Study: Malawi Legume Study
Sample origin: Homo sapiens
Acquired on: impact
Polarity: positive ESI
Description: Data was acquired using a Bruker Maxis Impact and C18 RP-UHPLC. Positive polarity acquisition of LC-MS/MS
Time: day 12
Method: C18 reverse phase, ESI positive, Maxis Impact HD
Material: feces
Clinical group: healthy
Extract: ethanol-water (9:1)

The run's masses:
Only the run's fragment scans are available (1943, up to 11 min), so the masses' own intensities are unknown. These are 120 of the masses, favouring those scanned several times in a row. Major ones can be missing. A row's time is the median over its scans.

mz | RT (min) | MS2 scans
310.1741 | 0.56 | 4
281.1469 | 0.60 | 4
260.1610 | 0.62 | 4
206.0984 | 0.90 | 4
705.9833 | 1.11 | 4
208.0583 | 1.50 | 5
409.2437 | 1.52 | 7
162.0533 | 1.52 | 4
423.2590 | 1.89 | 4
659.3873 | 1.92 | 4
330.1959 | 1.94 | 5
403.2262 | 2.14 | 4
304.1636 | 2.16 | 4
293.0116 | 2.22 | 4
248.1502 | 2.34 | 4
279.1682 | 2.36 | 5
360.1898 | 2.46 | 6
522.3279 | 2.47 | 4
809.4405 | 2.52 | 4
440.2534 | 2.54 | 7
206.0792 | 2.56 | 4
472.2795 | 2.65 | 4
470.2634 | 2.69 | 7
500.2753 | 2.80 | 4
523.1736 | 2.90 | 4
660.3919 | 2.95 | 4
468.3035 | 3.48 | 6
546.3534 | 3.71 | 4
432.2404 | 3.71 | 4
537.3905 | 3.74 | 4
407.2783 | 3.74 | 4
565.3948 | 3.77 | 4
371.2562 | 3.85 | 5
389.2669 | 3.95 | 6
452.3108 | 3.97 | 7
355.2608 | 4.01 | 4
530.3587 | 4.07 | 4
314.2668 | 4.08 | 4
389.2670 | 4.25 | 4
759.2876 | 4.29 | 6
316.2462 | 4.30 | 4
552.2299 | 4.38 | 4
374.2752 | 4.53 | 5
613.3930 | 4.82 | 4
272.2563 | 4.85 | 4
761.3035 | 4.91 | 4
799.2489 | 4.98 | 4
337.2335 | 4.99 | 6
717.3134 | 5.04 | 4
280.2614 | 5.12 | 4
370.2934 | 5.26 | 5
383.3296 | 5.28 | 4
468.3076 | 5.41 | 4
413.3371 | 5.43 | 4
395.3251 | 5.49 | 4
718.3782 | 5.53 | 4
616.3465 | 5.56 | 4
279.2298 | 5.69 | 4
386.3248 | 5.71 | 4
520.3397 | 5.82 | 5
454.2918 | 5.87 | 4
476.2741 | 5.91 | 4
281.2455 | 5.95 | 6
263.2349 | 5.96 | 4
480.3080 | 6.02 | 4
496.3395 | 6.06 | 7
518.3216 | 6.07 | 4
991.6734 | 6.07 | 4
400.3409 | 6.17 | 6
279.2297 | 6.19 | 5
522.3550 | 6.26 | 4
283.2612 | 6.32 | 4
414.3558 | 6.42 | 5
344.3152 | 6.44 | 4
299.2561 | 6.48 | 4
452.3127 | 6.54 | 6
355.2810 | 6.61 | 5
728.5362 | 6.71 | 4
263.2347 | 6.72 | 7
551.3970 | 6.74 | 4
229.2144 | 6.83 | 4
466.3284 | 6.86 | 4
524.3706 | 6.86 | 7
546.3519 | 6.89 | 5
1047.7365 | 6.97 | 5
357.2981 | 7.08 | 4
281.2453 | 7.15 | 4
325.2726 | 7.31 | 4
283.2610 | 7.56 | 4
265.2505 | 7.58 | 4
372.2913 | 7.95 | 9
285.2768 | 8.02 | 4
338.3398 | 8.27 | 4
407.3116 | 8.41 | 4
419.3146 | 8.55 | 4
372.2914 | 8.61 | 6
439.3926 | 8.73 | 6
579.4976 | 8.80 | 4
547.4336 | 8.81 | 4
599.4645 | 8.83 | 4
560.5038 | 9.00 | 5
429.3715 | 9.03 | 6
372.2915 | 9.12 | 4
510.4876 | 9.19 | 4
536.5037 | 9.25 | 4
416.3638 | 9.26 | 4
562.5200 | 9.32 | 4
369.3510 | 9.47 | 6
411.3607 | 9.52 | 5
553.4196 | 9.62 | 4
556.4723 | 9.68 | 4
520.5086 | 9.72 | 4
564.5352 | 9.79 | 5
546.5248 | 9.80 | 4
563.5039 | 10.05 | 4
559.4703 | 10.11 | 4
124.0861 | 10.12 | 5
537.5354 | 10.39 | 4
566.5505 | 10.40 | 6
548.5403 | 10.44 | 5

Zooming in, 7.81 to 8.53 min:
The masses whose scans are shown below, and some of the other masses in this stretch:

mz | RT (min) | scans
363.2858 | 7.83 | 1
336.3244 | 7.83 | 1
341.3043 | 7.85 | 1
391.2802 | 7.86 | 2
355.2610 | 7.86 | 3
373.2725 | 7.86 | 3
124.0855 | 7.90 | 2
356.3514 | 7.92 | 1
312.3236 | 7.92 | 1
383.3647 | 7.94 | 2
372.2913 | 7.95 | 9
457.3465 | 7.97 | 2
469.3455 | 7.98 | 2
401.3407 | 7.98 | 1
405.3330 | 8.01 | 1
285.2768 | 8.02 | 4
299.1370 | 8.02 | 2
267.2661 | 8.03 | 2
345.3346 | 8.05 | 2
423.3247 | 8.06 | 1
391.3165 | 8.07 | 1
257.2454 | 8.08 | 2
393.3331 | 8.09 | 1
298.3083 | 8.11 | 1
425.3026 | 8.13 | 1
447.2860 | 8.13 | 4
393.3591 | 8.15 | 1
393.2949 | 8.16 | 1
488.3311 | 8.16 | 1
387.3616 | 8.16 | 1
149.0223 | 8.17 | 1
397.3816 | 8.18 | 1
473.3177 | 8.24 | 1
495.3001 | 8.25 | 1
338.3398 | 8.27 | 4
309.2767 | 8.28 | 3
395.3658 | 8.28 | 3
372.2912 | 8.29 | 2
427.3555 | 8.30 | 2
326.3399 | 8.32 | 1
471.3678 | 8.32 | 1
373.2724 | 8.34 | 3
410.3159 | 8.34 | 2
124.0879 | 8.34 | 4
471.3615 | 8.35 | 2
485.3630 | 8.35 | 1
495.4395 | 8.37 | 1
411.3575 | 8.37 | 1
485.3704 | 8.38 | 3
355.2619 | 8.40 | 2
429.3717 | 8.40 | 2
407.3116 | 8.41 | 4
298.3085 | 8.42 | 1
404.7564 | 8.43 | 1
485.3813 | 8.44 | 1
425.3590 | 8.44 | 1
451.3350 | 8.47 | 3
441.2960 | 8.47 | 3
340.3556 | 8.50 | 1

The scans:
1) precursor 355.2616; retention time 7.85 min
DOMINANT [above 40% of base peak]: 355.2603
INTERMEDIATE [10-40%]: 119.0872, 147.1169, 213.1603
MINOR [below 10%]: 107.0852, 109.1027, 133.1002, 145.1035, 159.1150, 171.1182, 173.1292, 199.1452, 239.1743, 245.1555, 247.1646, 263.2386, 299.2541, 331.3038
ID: Composition C24H35O2+; not identified further. Class: Steroids and steroid derivatives.
Peaks:
  m/z 107.0852 C8H11+
  m/z 109.1027 C8H13+
  m/z 133.1002 C10H13+
  m/z 147.1169 C11H15+
  m/z 159.1150 C12H15+ loss of C12H20O2
  m/z 171.1182 C13H15+ loss of C11H20O2
  m/z 199.1452 C15H19+ loss of C9H16O2
  m/z 245.1555 C16H21O2+ loss of C8H14
  m/z 263.2386 C18H31O+ loss of C6H4O
  m/z 355.2603 C24H35O2+ precursor

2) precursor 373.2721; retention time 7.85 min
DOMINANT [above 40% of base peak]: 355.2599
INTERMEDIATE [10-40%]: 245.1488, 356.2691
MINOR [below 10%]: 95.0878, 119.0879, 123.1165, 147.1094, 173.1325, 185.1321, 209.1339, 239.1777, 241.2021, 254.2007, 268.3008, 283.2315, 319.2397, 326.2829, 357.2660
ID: Composition C24H37O3+; not identified further.
Peaks:
  m/z 123.1165 C9H15+
  m/z 173.1325 C13H17+
  m/z 185.1321 C14H17+ loss of C10H20O3
  m/z 239.1777 C18H23+ loss of C6H14O3
  m/z 319.2397 C24H31+ loss of 3 H2O
  m/z 355.2599 C24H35O2+ loss of H2O

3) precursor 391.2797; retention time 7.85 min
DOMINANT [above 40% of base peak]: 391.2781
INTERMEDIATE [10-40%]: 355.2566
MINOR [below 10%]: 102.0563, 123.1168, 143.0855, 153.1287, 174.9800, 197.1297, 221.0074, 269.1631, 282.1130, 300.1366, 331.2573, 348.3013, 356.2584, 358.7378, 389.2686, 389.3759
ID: Precursor loses 2 H2O to 355.2566, C2H4O2 to 331.2573. Low-mass fragments fit 153.1287 C10H17O+, 102.0563 C4H8NO2+. No confident formula. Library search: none.

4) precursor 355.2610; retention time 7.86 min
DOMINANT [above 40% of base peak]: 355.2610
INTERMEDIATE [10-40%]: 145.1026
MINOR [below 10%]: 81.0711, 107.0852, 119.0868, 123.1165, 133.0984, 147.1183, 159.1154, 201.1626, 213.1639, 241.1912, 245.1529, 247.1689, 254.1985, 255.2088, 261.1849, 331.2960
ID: Composition C24H35O2+; not identified further.
Peaks:
  m/z 81.0711 C6H9+
  m/z 107.0852 C8H11+
  m/z 119.0868 C9H11+
  m/z 123.1165 C9H15+
  m/z 145.1026 C11H13+
  m/z 159.1154 C12H15+ loss of C12H20O2
  m/z 201.1626 C15H21+ loss of C9H14O2
  m/z 213.1639 C16H21+ loss of C8H14O2
  m/z 245.1529 C16H21O2+ loss of C8H14
  m/z 247.1689 C16H23O2+ loss of C8H12
  m/z 255.2088 C19H27+ loss of C5H8O2
  m/z 261.1849 C17H25O2+ loss of C7H10
  m/z 355.2610 C24H35O2+ precursor

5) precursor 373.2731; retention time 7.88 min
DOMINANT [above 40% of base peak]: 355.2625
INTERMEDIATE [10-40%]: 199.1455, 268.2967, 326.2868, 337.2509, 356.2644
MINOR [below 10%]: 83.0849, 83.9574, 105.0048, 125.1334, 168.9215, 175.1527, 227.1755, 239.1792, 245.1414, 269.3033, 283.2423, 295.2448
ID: Best ion formula, uncertain: C24H37O3+.
Peaks:
  m/z 83.0849 C6H11+
  m/z 125.1334 C9H17+
  m/z 199.1455 C15H19+ loss of C9H18O3
  m/z 239.1792 C18H23+ loss of C6H14O3
  m/z 283.2423 C21H31+ loss of C3H6O3
  m/z 337.2509 C24H33O+ loss of 2 H2O
  m/z 355.2625 C24H35O2+ loss of H2O

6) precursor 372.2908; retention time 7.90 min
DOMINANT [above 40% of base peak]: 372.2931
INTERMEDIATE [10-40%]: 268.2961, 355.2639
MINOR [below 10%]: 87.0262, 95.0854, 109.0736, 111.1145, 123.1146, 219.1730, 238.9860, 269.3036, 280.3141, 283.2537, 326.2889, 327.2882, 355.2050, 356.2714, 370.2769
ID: [M+H]+ of C21H41NO2S; a weak lead is 2-(octadec-9-enylamino)-3-sulfanylpropanoic acid, CCCCCCCCC=CCCCCCCCCNC(CS)C(=O)O or something close to it. This scan alone may not settle the call.
Peaks:
  m/z 87.0262 C4H7S+
  m/z 95.0854 C7H11+
  m/z 123.1146 C9H15+
  m/z 268.2961 C18H38N+ loss of C3H4O2S
  m/z 326.2889 C20H40NS+ loss of CH2O2
  m/z 355.2639 C21H39O2S+ loss of NH3
  m/z 372.2931 C21H42NO2S+ precursor

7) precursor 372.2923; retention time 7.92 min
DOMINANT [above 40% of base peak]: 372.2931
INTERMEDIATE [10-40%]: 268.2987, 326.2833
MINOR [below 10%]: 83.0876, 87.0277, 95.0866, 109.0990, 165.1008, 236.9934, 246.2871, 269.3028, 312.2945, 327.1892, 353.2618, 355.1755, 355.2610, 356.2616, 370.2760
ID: Best ion formula, uncertain: C21H42NO2S+. This scan alone may not settle the call.

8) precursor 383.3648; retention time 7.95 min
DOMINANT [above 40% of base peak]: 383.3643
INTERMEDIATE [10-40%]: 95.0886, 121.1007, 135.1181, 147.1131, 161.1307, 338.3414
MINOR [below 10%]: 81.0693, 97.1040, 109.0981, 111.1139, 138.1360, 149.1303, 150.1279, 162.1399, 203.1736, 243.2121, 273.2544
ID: Best ion formula, uncertain: C28H47+.

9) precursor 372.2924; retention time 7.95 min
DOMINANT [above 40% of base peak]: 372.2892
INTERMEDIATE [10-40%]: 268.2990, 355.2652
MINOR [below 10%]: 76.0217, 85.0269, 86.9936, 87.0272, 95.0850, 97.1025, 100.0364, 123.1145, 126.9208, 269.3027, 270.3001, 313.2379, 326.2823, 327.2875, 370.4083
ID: Best ion formula, uncertain: C21H42NO2S+. This scan alone may not settle the call.

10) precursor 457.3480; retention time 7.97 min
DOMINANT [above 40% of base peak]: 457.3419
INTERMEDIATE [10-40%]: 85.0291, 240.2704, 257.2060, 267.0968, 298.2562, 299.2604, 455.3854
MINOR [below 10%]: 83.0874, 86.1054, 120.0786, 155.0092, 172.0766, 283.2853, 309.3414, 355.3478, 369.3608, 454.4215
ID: Low-mass fragments fit 85.0291 C4H5O2+. No confident formula. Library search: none.

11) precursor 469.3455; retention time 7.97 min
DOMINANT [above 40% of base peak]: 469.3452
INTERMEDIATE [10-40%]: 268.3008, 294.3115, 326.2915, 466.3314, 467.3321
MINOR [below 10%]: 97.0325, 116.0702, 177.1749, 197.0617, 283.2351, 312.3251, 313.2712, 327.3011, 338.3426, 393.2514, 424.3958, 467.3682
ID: Low-mass fragments fit 116.0702 C5H10NO2+. No confident formula. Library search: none.

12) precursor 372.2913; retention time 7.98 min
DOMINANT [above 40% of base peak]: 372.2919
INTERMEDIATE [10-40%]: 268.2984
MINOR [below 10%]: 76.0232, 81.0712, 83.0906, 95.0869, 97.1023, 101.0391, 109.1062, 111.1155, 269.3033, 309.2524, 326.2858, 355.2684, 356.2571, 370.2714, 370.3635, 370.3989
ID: [M+H]+ of C21H41NO2S; a weak lead is 2-(octadec-9-enylamino)-3-sulfanylpropanoic acid, CCCCCCCCC=CCCCCCCCCNC(CS)C(=O)O or something close to it. This scan alone may not settle the call.
Peaks:
  m/z 76.0232 C2H6NS+
  m/z 81.0712 C6H9+
  m/z 95.0869 C7H11+
  m/z 97.1023 C7H13+
  m/z 101.0391 C8H5+
  m/z 111.1155 C8H15+
  m/z 268.2984 C18H38N+ loss of C3H4O2S
  m/z 326.2858 C20H40NS+ loss of CH2O2
  m/z 355.2684 C21H39O2S+ loss of NH3
  m/z 356.2571 C20H38NO2S+ loss of CH4
  m/z 372.2919 C21H42NO2S+ precursor

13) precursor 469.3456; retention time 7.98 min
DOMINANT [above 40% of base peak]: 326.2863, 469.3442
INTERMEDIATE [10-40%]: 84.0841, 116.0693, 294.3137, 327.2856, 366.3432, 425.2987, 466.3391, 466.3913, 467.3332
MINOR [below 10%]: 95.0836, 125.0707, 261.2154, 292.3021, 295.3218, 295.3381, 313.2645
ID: Low-mass fragments fit 116.0693 C5H10NO2+. No confident formula. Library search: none.

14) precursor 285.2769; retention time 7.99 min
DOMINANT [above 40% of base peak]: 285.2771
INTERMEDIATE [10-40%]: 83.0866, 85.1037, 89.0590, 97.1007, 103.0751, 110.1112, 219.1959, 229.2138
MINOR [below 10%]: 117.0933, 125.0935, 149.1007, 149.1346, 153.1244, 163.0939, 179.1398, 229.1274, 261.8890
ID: Composition C18H37O2+; not identified further.

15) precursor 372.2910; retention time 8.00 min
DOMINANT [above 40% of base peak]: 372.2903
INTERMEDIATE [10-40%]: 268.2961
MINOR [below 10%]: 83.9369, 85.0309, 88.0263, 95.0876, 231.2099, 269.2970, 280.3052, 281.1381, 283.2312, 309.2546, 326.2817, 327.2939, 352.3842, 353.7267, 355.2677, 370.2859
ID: Best ion formula, uncertain: C21H42NO2S+. This scan alone may not settle the call.

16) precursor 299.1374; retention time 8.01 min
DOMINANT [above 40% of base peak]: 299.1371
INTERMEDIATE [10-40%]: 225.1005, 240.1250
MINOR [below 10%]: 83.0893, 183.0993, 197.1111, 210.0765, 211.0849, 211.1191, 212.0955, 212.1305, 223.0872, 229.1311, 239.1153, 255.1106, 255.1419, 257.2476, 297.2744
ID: C17H19N2O3+; most likely C17H18N2O3 as [M+H]+. No structure assigned.
Peaks:
  m/z 183.0993 C10H15O3+ loss of C7H4N2
  m/z 211.0849 C13H11N2O+ loss of C4H8O2
  m/z 223.0872 C14H11N2O+ loss of C3H8O2
  m/z 225.1005 C14H13N2O+ loss of C3H6O2
  m/z 229.1311 C14H17N2O+ loss of C3H2O2
  m/z 239.1153 C15H15N2O+ loss of C2H4O2
  m/z 255.1106 C15H15N2O2+ loss of C2H4O
  m/z 299.1371 C17H19N2O3+ precursor

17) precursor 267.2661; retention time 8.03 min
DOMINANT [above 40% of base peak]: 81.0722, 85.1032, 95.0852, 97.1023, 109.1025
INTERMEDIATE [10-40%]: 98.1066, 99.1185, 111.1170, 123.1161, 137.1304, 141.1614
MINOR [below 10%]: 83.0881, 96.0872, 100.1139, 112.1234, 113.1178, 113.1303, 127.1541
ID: Composition C18H35O+; not identified further.

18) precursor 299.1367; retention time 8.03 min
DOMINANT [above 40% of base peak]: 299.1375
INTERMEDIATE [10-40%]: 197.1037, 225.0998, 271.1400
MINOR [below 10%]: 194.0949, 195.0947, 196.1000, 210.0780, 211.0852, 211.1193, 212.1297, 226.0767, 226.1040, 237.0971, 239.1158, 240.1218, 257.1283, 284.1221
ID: Best ion formula, uncertain: C17H19N2O3+.
Peaks:
  m/z 194.0949 C14H12N+ loss of C3H7NO3
  m/z 211.0852 C13H11N2O+ loss of C4H8O2
  m/z 225.0998 C14H13N2O+ loss of C3H6O2
  m/z 239.1158 C15H15N2O+ loss of C2H4O2
  m/z 257.1283 C15H17N2O2+ loss of C2H2O
  m/z 271.1400 C16H19N2O2+ loss of CO
  m/z 299.1375 C17H19N2O3+ precursor

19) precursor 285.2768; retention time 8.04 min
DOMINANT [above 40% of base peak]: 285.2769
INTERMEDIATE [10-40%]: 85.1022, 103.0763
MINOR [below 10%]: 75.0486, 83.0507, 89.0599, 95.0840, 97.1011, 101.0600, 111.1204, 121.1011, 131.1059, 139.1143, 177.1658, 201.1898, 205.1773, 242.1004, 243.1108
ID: Composition C18H37O2+; not identified further. Class: Fatty Acyls.
Peaks:
  m/z 83.0507 C5H7O+
  m/z 85.1022 C6H13+
  m/z 95.0840 C7H11+
  m/z 97.1011 C7H13+ loss of C11H24O2
  m/z 101.0600 C5H9O2+ loss of C13H28
  m/z 103.0763 C5H11O2+ loss of C13H26
  m/z 121.1011 C9H13+
  m/z 131.1059 C7H15O2+ loss of C11H22
  m/z 285.2769 C18H37O2+ precursor

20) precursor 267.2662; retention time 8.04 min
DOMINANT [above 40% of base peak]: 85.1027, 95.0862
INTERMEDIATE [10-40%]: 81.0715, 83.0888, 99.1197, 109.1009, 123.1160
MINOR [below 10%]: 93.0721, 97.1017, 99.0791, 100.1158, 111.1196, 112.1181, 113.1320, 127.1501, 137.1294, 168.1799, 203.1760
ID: Composition C18H35O+; not identified further. Another ion of the same compound would help confirm this.
Peaks:
  m/z 85.1027 C6H13+ loss of C12H22O
  m/z 95.0862 C7H11+ loss of C11H24O
  m/z 97.1017 C7H13+ loss of C11H22O
  m/z 99.0791 C6H11O+ loss of C12H24
  m/z 109.1009 C8H13+ loss of C10H22O
  m/z 113.1320 C8H17+ loss of C10H18O
  m/z 123.1160 C9H15+ loss of C9H20O

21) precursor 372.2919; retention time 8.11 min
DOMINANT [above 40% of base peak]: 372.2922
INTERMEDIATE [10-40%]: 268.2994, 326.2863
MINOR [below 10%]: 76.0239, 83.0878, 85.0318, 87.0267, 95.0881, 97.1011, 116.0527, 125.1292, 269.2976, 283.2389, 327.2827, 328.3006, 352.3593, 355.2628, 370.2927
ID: C21H42NO2S+; most likely C21H41NO2S as [M+H]+. No structure assigned.
Candidates for C21H41NO2S [M+H]+, with the chance of each:
  CCCCCCCCCCCCCCCCCC1NC(C(=O)O)CS1 (in silico) 22%
  something else 78%
Peaks:
  m/z 87.0267 C4H7S+
  m/z 97.1011 C7H13+
  m/z 116.0527 C5H10NS+
  m/z 268.2994 C18H38N+ loss of C3H4O2S
  m/z 326.2863 C20H40NS+ loss of CH2O2
  m/z 328.3006 C20H42NS+ loss of CO2
  m/z 355.2628 C21H39O2S+ loss of NH3
  m/z 372.2922 C21H42NO2S+ precursor

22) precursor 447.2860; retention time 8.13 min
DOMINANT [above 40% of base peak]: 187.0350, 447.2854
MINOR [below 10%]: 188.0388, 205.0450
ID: C28H40NaO3+; most likely C28H40O3 as [M+Na]+. No structure assigned.
Peaks:
  m/z 187.0350 C9H8NaO3+
  m/z 447.2854 C28H40NaO3+ precursor

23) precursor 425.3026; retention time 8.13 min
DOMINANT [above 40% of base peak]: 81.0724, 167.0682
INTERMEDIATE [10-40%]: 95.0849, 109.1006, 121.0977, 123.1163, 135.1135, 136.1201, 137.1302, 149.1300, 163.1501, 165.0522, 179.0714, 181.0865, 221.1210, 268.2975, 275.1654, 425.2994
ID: Comes out with scan 22, and together they fit one molecule, C28H40O3, as [M+Na]+ there and [M+H]+ here. The ion is then C28H41O3+.

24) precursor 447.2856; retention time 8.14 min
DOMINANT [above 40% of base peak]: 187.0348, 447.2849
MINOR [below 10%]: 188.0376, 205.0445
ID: C28H40NaO3+; most likely C28H40O3 as [M+Na]+. No structure assigned.
Peaks:
  m/z 187.0348 C9H8NaO3+
  m/z 447.2849 C28H40NaO3+ precursor

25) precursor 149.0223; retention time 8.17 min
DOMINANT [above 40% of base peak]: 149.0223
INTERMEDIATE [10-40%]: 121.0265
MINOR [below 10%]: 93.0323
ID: Composition C8H5O3+; not identified further.
Peaks:
  m/z 93.0323 C6H5O+ loss of C2O2
  m/z 121.0265 C7H5O2+ loss of CO
  m/z 149.0223 C8H5O3+ precursor

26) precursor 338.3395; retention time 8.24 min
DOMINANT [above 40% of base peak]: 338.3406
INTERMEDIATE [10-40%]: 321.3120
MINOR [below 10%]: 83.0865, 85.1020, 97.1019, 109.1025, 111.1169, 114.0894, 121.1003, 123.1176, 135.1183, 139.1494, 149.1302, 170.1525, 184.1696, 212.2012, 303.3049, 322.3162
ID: C22H44NO+; most likely C22H43NO as [M+H]+. No structure assigned.
Peaks:
  m/z 83.0865 C6H11+
  m/z 85.1020 C6H13+
  m/z 97.1019 C7H13+
  m/z 109.1025 C8H13+
  m/z 111.1169 C8H15+
  m/z 114.0894 C6H12NO+
  m/z 121.1003 C9H13+
  m/z 123.1176 C9H15+
  m/z 139.1494 C10H19+ loss of C12H25NO
  m/z 149.1302 C11H17+
  m/z 170.1525 C10H20NO+ loss of C12H24
  m/z 184.1696 C11H22NO+ loss of C11H22
  m/z 212.2012 C13H26NO+ loss of C9H18
  m/z 303.3049 C22H39+ loss of H2O + NH3
  m/z 321.3120 C22H41O+ loss of NH3
  m/z 338.3406 C22H44NO+ precursor

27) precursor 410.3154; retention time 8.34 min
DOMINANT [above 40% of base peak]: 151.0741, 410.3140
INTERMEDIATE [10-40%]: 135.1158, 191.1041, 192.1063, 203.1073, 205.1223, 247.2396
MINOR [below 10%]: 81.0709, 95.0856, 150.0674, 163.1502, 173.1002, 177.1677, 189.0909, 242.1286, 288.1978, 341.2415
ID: Low-mass fragments fit 81.0709 C6H9+. No confident formula. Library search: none.

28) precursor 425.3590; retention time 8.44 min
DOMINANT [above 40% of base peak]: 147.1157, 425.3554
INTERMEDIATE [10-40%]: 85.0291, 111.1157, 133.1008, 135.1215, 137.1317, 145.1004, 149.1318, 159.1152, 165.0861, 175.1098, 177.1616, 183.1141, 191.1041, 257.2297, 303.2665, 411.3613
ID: Low-mass fragments fit 111.1157 C8H15+, 85.0291 C4H5O2+. No confident formula. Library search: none.

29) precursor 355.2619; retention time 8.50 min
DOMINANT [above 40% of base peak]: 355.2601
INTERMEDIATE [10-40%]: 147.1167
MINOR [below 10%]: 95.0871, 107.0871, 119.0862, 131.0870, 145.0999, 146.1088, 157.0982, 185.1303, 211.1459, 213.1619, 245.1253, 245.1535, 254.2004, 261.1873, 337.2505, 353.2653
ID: Composition C24H35O2+; not identified further.
Peaks:
  m/z 95.0871 C7H11+
  m/z 119.0862 C9H11+
  m/z 131.0870 C10H11+
  m/z 145.0999 C11H13+
  m/z 147.1167 C11H15+
  m/z 185.1303 C14H17+ loss of C10H18O2
  m/z 211.1459 C16H19+ loss of C8H16O2
  m/z 213.1619 C16H21+ loss of C8H14O2
  m/z 245.1535 C16H21O2+ loss of C8H14
  m/z 337.2505 C24H33O+ loss of H2O
  m/z 355.2601 C24H35O2+ precursor

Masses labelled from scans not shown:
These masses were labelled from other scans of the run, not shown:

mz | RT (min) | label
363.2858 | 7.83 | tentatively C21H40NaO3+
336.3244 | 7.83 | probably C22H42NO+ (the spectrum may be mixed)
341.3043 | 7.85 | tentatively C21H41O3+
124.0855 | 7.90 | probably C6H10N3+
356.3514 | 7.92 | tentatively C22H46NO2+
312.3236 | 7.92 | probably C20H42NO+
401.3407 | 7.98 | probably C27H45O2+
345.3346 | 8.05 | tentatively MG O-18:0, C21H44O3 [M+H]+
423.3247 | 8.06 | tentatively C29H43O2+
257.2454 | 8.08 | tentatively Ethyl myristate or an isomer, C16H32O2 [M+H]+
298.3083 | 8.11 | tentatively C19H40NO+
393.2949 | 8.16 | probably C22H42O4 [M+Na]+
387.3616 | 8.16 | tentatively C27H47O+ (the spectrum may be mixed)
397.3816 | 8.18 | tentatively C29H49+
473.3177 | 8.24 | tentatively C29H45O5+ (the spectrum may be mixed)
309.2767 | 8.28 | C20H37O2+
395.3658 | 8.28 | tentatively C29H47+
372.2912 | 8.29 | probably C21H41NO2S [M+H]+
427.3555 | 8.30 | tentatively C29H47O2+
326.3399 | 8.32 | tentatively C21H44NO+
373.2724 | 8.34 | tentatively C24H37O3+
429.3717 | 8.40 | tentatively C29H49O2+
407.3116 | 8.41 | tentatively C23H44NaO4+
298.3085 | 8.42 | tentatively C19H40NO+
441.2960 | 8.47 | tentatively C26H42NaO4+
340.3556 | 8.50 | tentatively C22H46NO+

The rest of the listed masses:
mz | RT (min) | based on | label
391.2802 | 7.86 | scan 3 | no label
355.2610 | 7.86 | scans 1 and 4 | C24H35O2+
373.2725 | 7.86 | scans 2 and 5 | C24H37O3+
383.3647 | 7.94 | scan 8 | tentatively C28H47+
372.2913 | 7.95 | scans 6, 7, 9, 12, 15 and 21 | tentatively 2-(octadec-9-enylamino)-3-sulfanylpropanoic acid or an isomer, C21H41NO2S [M+H]+
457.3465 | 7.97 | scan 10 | no label
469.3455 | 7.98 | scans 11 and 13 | no label
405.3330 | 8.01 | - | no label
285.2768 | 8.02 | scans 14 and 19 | probably C18H37O2+
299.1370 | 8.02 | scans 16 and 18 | probably C17H18N2O3 [M+H]+
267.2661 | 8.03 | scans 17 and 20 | probably C18H35O+
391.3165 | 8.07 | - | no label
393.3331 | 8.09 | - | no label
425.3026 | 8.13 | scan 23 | probably C28H40O3 [M+H]+ (the spectrum may be mixed)
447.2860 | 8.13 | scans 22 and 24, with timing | probably [M+Na]+ of the molecule that gives 425.3026 (C28H40O3)
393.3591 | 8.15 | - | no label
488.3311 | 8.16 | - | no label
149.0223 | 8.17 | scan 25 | C8H5O3+
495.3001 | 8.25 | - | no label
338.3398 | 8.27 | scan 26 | probably C22H43NO [M+H]+
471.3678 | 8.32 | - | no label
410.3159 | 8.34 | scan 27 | no label
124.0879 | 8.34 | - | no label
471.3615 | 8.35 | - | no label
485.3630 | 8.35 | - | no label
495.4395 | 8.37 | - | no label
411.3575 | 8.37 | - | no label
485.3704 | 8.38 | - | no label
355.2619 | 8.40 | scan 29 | C24H35O2+
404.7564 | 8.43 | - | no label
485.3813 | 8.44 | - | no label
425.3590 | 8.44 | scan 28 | no label
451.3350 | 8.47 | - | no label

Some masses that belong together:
- At 8.13 min, 2 masses probably come from one molecule, C28H40O3: 425.3026 [M+H]+ and 447.2860 [M+Na]+.